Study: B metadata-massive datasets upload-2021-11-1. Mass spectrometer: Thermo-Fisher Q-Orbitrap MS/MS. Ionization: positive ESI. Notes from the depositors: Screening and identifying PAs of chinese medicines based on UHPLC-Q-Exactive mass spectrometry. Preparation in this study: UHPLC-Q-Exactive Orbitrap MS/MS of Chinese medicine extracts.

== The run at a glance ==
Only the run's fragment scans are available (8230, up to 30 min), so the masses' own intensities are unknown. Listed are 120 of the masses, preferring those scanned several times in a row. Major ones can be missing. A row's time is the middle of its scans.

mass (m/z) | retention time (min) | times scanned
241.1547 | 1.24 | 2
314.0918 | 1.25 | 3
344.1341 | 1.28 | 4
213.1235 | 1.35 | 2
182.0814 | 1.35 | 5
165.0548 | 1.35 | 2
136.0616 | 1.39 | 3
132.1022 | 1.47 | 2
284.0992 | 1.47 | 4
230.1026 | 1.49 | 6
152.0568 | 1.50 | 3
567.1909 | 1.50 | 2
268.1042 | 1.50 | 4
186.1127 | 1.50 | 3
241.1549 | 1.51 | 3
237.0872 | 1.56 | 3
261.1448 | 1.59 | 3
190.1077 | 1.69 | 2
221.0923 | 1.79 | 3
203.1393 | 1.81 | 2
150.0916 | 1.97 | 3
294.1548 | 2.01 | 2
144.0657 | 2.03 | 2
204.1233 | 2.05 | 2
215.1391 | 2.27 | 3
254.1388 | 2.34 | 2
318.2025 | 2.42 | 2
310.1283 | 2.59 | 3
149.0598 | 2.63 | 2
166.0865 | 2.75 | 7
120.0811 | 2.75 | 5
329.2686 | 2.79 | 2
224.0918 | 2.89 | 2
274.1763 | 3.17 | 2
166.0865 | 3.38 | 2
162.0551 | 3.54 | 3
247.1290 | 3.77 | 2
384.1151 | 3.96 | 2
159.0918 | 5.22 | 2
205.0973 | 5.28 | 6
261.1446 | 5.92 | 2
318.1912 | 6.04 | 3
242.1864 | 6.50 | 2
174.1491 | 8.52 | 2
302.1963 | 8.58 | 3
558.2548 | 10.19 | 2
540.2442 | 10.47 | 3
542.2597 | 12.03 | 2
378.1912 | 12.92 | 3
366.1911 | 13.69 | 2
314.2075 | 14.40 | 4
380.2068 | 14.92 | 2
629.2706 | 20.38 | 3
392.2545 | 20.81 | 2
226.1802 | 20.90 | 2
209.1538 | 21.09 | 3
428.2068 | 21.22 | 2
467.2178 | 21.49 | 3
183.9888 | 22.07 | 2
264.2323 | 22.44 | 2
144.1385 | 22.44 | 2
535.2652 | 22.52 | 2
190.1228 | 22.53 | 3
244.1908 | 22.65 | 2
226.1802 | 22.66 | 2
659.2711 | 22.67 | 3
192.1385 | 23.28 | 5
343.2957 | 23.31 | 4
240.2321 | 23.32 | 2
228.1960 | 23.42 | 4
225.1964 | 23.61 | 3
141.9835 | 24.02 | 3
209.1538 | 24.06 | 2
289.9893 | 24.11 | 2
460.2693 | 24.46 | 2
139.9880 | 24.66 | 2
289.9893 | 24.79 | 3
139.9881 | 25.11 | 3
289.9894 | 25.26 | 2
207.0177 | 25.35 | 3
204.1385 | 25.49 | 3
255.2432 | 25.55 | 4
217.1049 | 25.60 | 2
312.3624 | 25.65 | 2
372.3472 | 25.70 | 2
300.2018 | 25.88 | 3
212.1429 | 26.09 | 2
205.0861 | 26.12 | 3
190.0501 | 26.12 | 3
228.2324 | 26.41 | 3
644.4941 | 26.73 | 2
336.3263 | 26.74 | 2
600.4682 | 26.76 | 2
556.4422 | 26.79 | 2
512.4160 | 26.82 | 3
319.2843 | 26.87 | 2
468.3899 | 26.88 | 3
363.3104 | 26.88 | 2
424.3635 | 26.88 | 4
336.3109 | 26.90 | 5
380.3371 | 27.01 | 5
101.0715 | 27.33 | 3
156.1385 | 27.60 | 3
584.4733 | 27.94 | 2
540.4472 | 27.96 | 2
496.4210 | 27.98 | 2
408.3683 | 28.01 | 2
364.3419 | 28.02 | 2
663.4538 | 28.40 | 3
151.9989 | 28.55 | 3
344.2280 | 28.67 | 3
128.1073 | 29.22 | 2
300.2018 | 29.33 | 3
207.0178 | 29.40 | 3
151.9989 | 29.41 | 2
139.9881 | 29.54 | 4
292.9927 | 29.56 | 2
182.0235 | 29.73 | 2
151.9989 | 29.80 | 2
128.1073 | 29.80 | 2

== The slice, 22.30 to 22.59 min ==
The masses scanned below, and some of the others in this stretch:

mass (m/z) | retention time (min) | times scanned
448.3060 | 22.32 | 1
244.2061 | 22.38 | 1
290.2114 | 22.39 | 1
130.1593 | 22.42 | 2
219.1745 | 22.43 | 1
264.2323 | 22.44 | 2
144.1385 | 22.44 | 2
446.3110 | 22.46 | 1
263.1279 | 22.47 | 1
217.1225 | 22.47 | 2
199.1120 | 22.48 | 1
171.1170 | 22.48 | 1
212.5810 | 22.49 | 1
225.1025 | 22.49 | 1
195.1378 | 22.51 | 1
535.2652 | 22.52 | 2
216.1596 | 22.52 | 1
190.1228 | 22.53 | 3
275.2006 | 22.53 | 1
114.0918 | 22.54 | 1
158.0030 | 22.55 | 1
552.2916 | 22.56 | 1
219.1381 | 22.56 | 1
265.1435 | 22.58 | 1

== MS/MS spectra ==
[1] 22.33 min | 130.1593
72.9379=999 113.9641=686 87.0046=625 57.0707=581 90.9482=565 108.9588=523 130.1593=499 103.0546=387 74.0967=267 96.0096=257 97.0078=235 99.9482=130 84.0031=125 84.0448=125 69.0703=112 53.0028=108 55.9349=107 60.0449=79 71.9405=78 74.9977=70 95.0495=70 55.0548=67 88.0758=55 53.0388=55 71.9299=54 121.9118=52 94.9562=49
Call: Ion formula probably C8H20N+. This spectrum alone may not be enough to confirm it. Some main peaks are unassigned, so the spectrum may be mixed.

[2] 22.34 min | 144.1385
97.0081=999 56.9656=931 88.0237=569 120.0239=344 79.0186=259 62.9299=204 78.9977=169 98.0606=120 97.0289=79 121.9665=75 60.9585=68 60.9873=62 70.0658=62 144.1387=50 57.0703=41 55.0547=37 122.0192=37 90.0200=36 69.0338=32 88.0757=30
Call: Ion formula probably C8H18NO+. Some main peaks are unassigned, so the spectrum may be mixed.

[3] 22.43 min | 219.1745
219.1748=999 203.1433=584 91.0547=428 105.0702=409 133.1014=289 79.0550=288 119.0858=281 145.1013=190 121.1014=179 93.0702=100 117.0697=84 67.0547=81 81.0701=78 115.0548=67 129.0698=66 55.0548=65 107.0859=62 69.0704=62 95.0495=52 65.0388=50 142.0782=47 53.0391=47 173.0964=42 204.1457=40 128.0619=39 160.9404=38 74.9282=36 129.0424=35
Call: Composition C15H23O+; not identified further.
Peak formulas, by exact mass:
  m/z 53.0391 C4H5+ (loss of C11H18O)
  m/z 55.0548 C4H7+ (loss of C11H16O)
  m/z 65.0388 C5H5+ (loss of C10H18O)
  m/z 67.0547 C5H7+ (loss of C10H16O)
  m/z 69.0704 C5H9+ (loss of C10H14O)
  m/z 79.0550 C6H7+ (loss of C9H16O)
  m/z 81.0701 C6H9+ (loss of C9H14O)
  m/z 91.0547 C7H7+ (loss of C8H16O)
  m/z 93.0702 C7H9+ (loss of C8H14O)
  m/z 95.0495 C6H7O+ (loss of C9H16)
  m/z 105.0702 C8H9+ (loss of C7H14O)
  m/z 107.0859 C8H11+ (loss of C7H12O)
  m/z 115.0548 C9H7+
  m/z 117.0697 C9H9+ (loss of C6H14O)
  m/z 119.0858 C9H11+ (loss of C6H12O)
  m/z 121.1014 C9H13+ (loss of C6H10O)
  m/z 133.1014 C10H13+ (loss of C5H10O)
  m/z 145.1013 C11H13+ (loss of C4H10O)
  m/z 203.1433 C14H19O+ (loss of CH4)
  m/z 219.1748 C15H23O+ precursor

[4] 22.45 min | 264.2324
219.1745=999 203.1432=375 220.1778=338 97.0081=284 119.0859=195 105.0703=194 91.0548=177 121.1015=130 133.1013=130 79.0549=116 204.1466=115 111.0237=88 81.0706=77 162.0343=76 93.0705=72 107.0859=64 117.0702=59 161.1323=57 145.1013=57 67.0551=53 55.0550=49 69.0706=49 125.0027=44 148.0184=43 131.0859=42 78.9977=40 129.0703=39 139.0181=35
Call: Composition C17H30NO+; not identified further. Class: Benzene and substituted derivatives.
Peak formulas, by exact mass:
  m/z 55.0550 C4H7+
  m/z 67.0551 C5H7+ (loss of C12H23NO)
  m/z 69.0706 C5H9+ (loss of C12H21NO)
  m/z 79.0549 C6H7+ (loss of C11H23NO)
  m/z 81.0706 C6H9+ (loss of C11H21NO)
  m/z 91.0548 C7H7+ (loss of C10H23NO)
  m/z 93.0705 C7H9+ (loss of C10H21NO)
  m/z 105.0703 C8H9+ (loss of C9H21NO)
  m/z 107.0859 C8H11+ (loss of C9H19NO)
  m/z 117.0702 C9H9+
  m/z 119.0859 C9H11+ (loss of C8H19NO)
  m/z 121.1015 C9H13+ (loss of C8H17NO)
  m/z 131.0859 C10H11+
  m/z 133.1013 C10H13+ (loss of C7H17NO)
  m/z 145.1013 C11H13+
  m/z 161.1323 C12H17+ (loss of C5H13NO)
  m/z 219.1745 C15H23O+ (loss of C2H7N)

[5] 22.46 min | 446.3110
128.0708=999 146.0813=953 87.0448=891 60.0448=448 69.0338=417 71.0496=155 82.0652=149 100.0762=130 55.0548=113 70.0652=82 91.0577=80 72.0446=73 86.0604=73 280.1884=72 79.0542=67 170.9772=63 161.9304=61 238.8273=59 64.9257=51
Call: Fragments with one fitting formula: 146.0813 C6H12NO3+, 128.0708 C6H10NO2+, 100.0762 C5H10NO+, 86.0604 C4H8NO+, 82.0652 C5H8N+, 79.0542 C6H7+, 72.0446 C3H6NO+, 71.0496 C4H7O+, 70.0652 C4H8N+, 69.0338 C4H5O+, 60.0448 C2H6NO+, 55.0548 C4H7+. Formula: undetermined. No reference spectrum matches.

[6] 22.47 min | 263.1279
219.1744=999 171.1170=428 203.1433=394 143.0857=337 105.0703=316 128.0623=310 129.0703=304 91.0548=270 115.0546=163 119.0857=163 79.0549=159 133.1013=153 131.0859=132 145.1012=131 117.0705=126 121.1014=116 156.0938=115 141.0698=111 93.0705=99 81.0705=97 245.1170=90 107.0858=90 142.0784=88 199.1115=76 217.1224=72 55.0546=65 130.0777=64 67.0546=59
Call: Ion C15H19O4+, likely [M+H]+ of C15H18O4; structure open.
Peak formulas, by exact mass:
  m/z 55.0546 C4H7+
  m/z 67.0546 C5H7+ (loss of C10H12O4)
  m/z 79.0549 C6H7+ (loss of C9H12O4)
  m/z 81.0705 C6H9+ (loss of C9H10O4)
  m/z 91.0548 C7H7+ (loss of C8H12O4)
  m/z 93.0705 C7H9+ (loss of C8H10O4)
  m/z 105.0703 C8H9+ (loss of C7H10O4)
  m/z 107.0858 C8H11+ (loss of C7H8O4)
  m/z 115.0546 C9H7+ (loss of C6H12O4)
  m/z 117.0705 C9H9+ (loss of C6H10O4)
  m/z 119.0857 C9H11+ (loss of C6H8O4)
  m/z 121.1014 C9H13+ (loss of C6H6O4)
  m/z 128.0623 C10H8+•
  m/z 129.0703 C10H9+ (loss of C5H10O4)
  m/z 131.0859 C10H11+ (loss of C5H8O4)
  m/z 133.1013 C10H13+ (loss of C5H6O4)
  m/z 141.0698 C11H9+ (loss of C4H10O4)
  m/z 143.0857 C11H11+ (loss of C4H8O4)
  m/z 145.1012 C11H13+ (loss of C4H6O4)
  m/z 156.0938 C12H12+•
  m/z 171.1170 C13H15+ (loss of C2H4O4)
  m/z 199.1115 C14H15O+ (loss of CH2O2 + H2O)
  m/z 217.1224 C14H17O2+ (loss of CH2O2)
  m/z 245.1170 C15H17O3+ (loss of H2O)

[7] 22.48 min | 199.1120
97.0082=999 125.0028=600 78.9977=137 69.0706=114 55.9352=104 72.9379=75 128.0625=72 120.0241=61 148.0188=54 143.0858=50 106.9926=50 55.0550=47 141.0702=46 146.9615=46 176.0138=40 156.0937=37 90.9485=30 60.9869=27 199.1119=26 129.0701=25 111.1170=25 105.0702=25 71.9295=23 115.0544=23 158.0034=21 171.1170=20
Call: Composition C14H15O+; not identified further. This ion alone may not settle the call. Some main peaks are unassigned, so the spectrum may be mixed.

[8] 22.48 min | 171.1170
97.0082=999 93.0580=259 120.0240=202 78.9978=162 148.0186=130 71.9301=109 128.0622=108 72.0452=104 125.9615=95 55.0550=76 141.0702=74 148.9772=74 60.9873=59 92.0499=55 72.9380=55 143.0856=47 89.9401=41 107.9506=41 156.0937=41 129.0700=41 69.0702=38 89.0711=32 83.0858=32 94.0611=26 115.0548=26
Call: Composition C13H15+; not identified further. May be an in-source fragment. Some main peaks are unassigned, so the spectrum may be mixed.

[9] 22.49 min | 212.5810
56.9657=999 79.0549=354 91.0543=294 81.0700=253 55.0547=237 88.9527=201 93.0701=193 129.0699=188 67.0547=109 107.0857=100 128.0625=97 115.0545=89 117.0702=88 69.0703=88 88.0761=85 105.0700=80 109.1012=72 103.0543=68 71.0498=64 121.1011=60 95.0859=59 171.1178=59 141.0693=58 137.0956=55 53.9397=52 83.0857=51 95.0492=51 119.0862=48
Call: Formula: undetermined. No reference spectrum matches.

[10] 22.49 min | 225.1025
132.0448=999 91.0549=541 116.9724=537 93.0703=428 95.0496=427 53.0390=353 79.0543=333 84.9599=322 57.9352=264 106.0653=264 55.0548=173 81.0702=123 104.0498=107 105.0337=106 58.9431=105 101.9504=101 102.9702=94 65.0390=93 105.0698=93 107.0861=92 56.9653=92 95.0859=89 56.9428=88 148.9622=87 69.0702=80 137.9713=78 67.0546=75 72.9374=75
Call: Ion formula probably C14H13N2O+.
Peak formulas, by exact mass:
  m/z 53.0390 C4H5+ (loss of C10H8N2O)
  m/z 55.0548 C4H7+ (loss of C10H6N2O)
  m/z 65.0390 C5H5+ (loss of C9H8N2O)
  m/z 67.0546 C5H7+ (loss of C9H6N2O)
  m/z 79.0543 C6H7+ (loss of C8H6N2O)
  m/z 81.0702 C6H9+ (loss of C8H4N2O)
  m/z 91.0549 C7H7+ (loss of C7H6N2O)
  m/z 93.0703 C7H9+ (loss of C7H4N2O)
  m/z 95.0496 C6H7O+ (loss of C8H6N2)
  m/z 104.0498 C7H6N+ (loss of C7H7NO)
  m/z 105.0337 C7H5O+ (loss of C7H8N2)
  m/z 105.0698 C8H9+ (loss of C6H4N2O)
  m/z 106.0653 C7H8N+ (loss of C7H5NO)
  m/z 132.0448 C8H6NO+ (loss of C6H7N)

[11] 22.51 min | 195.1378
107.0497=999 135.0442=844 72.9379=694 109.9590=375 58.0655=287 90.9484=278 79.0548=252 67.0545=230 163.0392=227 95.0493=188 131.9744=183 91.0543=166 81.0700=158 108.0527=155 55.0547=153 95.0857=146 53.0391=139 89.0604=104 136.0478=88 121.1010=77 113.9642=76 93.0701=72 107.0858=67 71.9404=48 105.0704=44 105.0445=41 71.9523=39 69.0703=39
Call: Ion C12H19O2+, likely [M+H]+ of C12H18O2; structure open. Some main peaks are unassigned, so the spectrum may be mixed.

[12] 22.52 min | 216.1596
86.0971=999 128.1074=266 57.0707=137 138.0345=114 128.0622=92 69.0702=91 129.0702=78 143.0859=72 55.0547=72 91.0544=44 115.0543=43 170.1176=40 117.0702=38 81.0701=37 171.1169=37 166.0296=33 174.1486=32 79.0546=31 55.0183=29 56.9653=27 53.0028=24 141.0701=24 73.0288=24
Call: [M+H]+ of C11H21NO3, probably Ethyl 3-(N-butylacetamido)propionate, CCCCN(CCC(=O)OCC)C(C)=O. Class: Carboxylic acids and derivatives. This scan alone may not settle the call.
Possible structures for C11H21NO3 [M+H]+ (probability):
  0.78 Ethyl 3-(N-butylacetamido)propionate, CCCCN(CCC(=O)OCC)C(C)=O
  0.22 something else
Peak formulas, by exact mass:
  m/z 55.0547 C4H7+ (loss of C7H15NO3)
  m/z 57.0707 C4H9+ (loss of C7H13NO3)
  m/z 69.0702 C5H9+ (loss of C6H13NO3)
  m/z 86.0971 C5H12N+ (loss of C6H10O3)
  m/z 91.0544 C7H7+
  m/z 115.0543 C9H7+
  m/z 128.1074 C7H14NO+ (loss of C4H8O2)
  m/z 170.1176 C9H16NO2+ (loss of C2H6O)

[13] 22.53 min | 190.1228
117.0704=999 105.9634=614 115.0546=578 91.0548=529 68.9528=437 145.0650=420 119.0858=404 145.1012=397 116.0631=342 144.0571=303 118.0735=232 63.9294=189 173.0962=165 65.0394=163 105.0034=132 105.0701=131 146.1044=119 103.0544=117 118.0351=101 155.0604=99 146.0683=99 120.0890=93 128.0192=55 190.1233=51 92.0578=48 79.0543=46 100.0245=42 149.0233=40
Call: Composition C12H16NO+; not identified further.
Peak formulas, by exact mass:
  m/z 65.0394 C5H5+ (loss of C7H11NO)
  m/z 79.0543 C6H7+ (loss of C6H9NO)
  m/z 91.0548 C7H7+ (loss of C5H9NO)
  m/z 103.0544 C8H7+ (loss of C4H9NO)
  m/z 105.0701 C8H9+ (loss of C4H7NO)
  m/z 115.0546 C9H7+ (loss of C3H9NO)
  m/z 116.0631 C9H8+•
  m/z 117.0704 C9H9+ (loss of C3H7NO)
  m/z 119.0858 C9H11+ (loss of C3H5NO)
  m/z 144.0571 C10H8O+•
  m/z 145.0650 C10H9O+ (loss of C2H7N)
  m/z 145.1012 C11H13+ (loss of CH3NO)
  m/z 173.0962 C12H13O+ (loss of NH3)
  m/z 190.1233 C12H16NO+ precursor

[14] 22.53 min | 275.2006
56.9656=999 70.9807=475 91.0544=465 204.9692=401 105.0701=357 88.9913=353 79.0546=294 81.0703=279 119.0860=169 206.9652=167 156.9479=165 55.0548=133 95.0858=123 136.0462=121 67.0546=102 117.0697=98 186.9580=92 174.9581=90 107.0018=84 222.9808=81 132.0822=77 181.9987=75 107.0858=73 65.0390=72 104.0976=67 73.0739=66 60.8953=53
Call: Ion formula probably C18H27O2+. Some main peaks are unassigned, so the spectrum may be mixed.

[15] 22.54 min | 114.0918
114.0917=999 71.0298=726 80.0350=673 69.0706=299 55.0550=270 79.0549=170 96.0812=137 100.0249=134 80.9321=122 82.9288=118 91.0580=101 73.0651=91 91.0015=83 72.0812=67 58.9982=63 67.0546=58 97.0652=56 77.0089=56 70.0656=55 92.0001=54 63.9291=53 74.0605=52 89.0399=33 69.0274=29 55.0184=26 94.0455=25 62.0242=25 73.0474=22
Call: Ion C6H12NO+, likely [M+H]+ of C6H11NO; structure open.

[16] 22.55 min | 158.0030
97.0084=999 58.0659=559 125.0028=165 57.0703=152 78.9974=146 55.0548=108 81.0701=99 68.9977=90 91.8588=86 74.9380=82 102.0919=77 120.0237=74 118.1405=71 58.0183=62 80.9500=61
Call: Formula: undetermined. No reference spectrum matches.

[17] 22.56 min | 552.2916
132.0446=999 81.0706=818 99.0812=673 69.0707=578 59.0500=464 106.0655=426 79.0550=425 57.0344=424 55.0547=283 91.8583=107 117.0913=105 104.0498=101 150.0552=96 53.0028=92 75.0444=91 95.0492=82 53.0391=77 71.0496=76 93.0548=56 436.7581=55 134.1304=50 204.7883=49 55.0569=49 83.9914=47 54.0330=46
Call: Fragments with one fitting formula: 117.0913 C6H13O2+, 106.0655 C7H8N+, 104.0498 C7H6N+, 99.0812 C6H11O+, 95.0492 C6H7O+, 93.0548 C3H9O3+, 81.0706 C6H9+, 75.0444 C3H7O2+, 71.0496 C4H7O+, 55.0547 C4H7+, 53.0391 C4H5+. Candidate ion formulas, none certain: C27H42N3O9+ 0.22. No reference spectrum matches.

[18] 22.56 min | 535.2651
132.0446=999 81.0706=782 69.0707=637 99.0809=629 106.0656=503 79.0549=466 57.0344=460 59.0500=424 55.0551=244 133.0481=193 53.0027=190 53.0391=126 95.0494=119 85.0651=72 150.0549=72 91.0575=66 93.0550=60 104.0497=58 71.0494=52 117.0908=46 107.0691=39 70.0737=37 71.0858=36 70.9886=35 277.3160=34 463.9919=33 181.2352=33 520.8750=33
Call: Fragments with one fitting formula: 106.0656 C7H8N+, 104.0497 C7H6N+, 99.0809 C6H11O+, 95.0494 C6H7O+, 93.0550 C3H9O3+, 85.0651 C5H9O+, 79.0549 C6H7+, 71.0494 C4H7O+, 53.0391 C4H5+. Formula: undetermined. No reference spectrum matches.

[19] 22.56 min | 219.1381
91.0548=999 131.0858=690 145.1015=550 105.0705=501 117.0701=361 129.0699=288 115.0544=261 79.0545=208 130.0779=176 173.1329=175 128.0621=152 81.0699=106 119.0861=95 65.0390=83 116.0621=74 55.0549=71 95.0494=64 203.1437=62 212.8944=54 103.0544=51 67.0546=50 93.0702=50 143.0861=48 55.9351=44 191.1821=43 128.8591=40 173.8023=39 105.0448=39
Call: Composition C14H19O2+; not identified further.
Peak formulas, by exact mass:
  m/z 55.0549 C4H7+ (loss of C10H12O2)
  m/z 65.0390 C5H5+ (loss of C9H14O2)
  m/z 67.0546 C5H7+ (loss of C9H12O2)
  m/z 79.0545 C6H7+ (loss of C8H12O2)
  m/z 81.0699 C6H9+ (loss of C8H10O2)
  m/z 91.0548 C7H7+ (loss of C7H12O2)
  m/z 93.0702 C7H9+ (loss of C7H10O2)
  m/z 95.0494 C6H7O+ (loss of C8H12O)
  m/z 103.0544 C8H7+ (loss of C6H12O2)
  m/z 105.0705 C8H9+ (loss of C6H10O2)
  m/z 115.0544 C9H7+ (loss of C5H12O2)
  m/z 117.0701 C9H9+ (loss of C5H10O2)
  m/z 119.0861 C9H11+ (loss of C5H8O2)
  m/z 128.0621 C10H8+•
  m/z 129.0699 C10H9+ (loss of C4H10O2)
  m/z 130.0779 C10H10+•
  m/z 131.0858 C10H11+ (loss of C4H8O2)
  m/z 143.0861 C11H11+ (loss of C3H8O2)
  m/z 145.1015 C11H13+ (loss of C3H6O2)
  m/z 173.1329 C13H17+ (loss of CH2O2)

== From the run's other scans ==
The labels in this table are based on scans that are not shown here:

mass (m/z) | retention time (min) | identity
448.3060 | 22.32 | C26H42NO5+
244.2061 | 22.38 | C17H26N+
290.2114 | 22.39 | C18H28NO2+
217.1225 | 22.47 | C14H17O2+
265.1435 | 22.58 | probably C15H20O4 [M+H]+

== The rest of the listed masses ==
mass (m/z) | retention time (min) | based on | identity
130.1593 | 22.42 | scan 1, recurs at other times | tentatively C8H20N+ (the spectrum may be mixed) (perhaps background, or a peak's tail)
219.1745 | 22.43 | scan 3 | C15H23O+
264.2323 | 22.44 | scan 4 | C17H30NO+
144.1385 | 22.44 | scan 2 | tentatively C8H18NO+ (the spectrum may be mixed)
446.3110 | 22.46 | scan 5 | no label
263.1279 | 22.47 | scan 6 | probably C15H18O4 [M+H]+
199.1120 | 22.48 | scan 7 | probably C14H15O+ (the spectrum may be mixed)
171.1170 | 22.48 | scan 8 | probably C13H15+ (the spectrum may be mixed)
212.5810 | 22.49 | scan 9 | no label
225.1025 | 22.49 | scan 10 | tentatively C14H13N2O+
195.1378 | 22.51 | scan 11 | probably C12H18O2 [M+H]+ (the spectrum may be mixed)
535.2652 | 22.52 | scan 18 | no label
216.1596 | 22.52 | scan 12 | likely Ethyl 3-(N-butylacetamido)propionate, C11H21NO3 [M+H]+
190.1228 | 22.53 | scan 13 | C12H16NO+
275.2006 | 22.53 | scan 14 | tentatively C18H27O2+ (the spectrum may be mixed)
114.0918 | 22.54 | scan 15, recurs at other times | probably C6H11NO [M+H]+ (perhaps background, or a peak's tail)
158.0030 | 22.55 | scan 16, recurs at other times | no label (perhaps background, or a peak's tail)
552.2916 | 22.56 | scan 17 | no label
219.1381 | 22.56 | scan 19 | C14H19O2+